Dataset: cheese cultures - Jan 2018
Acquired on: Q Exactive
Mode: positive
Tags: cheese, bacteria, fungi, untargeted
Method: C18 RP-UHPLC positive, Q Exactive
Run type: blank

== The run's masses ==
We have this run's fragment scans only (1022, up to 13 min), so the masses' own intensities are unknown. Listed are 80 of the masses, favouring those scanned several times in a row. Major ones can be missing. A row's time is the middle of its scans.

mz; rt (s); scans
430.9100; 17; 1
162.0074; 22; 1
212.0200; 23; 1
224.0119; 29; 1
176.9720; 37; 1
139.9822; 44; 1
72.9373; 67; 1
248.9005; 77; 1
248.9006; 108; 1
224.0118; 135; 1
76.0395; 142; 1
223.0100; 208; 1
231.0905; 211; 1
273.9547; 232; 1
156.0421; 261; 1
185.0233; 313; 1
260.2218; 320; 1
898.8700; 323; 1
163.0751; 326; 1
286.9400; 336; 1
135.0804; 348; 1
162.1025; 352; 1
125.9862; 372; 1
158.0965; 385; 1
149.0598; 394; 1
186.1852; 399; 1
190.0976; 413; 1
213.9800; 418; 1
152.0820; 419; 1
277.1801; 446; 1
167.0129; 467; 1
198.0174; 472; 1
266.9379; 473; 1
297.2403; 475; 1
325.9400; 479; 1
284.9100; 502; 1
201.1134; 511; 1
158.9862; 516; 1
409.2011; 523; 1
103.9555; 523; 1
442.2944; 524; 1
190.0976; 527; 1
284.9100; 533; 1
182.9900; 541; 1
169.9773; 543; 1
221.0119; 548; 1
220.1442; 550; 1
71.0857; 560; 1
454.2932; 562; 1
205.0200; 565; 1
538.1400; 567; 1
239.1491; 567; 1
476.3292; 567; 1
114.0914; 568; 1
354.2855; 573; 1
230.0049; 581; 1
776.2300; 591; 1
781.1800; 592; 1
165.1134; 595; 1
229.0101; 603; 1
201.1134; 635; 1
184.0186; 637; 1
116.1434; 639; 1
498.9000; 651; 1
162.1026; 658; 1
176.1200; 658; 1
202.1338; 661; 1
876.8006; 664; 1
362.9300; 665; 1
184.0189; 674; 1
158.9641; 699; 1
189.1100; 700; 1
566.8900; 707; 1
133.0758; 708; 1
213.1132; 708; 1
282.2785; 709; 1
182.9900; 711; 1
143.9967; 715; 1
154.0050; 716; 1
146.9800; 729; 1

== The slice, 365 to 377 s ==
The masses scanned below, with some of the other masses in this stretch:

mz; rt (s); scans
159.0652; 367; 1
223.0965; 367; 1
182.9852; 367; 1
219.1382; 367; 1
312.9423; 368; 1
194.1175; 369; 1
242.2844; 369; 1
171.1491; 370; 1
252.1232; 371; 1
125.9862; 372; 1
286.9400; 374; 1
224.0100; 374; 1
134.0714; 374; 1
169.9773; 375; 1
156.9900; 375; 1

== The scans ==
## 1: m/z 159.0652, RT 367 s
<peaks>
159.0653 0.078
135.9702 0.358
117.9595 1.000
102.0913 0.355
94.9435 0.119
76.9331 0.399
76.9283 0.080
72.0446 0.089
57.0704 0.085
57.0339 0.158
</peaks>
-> Likely inorganic or metal-containing ion. A better scan would help confirm this. (p = 0.78)

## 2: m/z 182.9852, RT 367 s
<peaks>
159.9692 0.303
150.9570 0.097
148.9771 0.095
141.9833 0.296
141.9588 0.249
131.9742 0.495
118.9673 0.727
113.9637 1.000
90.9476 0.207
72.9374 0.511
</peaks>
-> Likely inorganic or metal-containing ion. (p = 0.80)

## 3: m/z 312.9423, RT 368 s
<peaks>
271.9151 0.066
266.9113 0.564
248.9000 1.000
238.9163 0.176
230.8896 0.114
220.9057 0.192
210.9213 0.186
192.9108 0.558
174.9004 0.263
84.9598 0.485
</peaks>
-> Likely inorganic or metal-containing ion. (p = 0.80)

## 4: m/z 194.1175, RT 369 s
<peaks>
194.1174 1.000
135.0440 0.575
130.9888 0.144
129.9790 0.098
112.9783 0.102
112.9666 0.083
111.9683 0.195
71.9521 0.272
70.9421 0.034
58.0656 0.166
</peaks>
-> Likely formula C11H16NO2 ([M]+, ion C11H16NO2+).

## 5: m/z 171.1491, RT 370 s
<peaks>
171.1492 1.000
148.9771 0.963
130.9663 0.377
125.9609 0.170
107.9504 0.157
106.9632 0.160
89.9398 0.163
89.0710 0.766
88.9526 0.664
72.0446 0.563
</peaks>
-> Ion formula C9H19N2O+; adduct and structure open. Much of the strong signal is not assigned to this ion.

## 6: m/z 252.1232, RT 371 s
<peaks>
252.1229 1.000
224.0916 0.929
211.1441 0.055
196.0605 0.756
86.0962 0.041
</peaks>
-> Likely formula C13H17NO4 ([M+H]+, ion C13H18NO4+). (p = 0.85). Class: Pyridines and derivatives.
Fragment ions: 252.1229: C13H18NO4+ precursor; 224.0916: C11H14NO4+ loss of C2H4; 196.0605: C9H10NO4+ loss of C4H8; 86.0962: C5H12N+
Structure candidates, most likely first: CCOC(=O)c1cc(C(=O)OCC)c(C)nc1C as [M+H]+, p=0.48; diethyl 1-ethylpyridin-1-ium-3,5-dicarboxylate, CCOC(=O)c1cc(C(=O)OCC)c[n+](CC)c1 as [M]+, p=0.05; other, p=0.47

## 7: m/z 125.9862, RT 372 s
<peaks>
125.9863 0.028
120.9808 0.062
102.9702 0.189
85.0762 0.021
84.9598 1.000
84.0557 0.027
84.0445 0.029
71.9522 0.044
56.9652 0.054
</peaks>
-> Probably not a sample metabolite as such: calcium adduct ion, CaC3H4NO2+. (p = 0.65)

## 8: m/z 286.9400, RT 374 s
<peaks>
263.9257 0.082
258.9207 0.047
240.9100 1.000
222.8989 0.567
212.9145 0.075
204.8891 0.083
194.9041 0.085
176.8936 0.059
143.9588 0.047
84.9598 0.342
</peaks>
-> Likely inorganic or metal-containing ion. (p = 0.80)

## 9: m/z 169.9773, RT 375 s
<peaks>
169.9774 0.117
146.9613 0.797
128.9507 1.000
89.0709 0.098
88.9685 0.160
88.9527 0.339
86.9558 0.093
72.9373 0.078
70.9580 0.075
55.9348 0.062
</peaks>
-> Likely inorganic or metal-containing ion. (p = 0.80)

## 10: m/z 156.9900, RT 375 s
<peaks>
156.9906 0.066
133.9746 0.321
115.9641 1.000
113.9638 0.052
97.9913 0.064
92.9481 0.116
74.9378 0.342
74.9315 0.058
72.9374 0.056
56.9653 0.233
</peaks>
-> Likely inorganic or metal-containing ion. (p = 0.80)

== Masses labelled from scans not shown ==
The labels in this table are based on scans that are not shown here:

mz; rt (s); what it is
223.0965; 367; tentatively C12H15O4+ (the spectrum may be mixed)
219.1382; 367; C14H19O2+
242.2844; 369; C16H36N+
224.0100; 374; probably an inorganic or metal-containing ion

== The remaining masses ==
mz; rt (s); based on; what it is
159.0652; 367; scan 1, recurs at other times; probably an inorganic or metal-containing ion (perhaps background, or a peak's tail)
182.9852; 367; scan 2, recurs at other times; probably an inorganic or metal-containing ion (perhaps background, or a peak's tail)
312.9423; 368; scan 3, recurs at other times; probably an inorganic or metal-containing ion (perhaps background, or a peak's tail)
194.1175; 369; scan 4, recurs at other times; probably C11H16NO2 [M]+ (perhaps background, or a peak's tail)
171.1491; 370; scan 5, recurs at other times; probably C9H19N2O+ (the spectrum may be mixed) (perhaps background, or a peak's tail)
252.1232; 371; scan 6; probably C13H17NO4 [M+H]+
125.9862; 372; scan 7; probably a calcium adduct ion
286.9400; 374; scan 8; probably an inorganic or metal-containing ion
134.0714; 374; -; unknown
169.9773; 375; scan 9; probably an inorganic or metal-containing ion
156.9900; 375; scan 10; probably an inorganic or metal-containing ion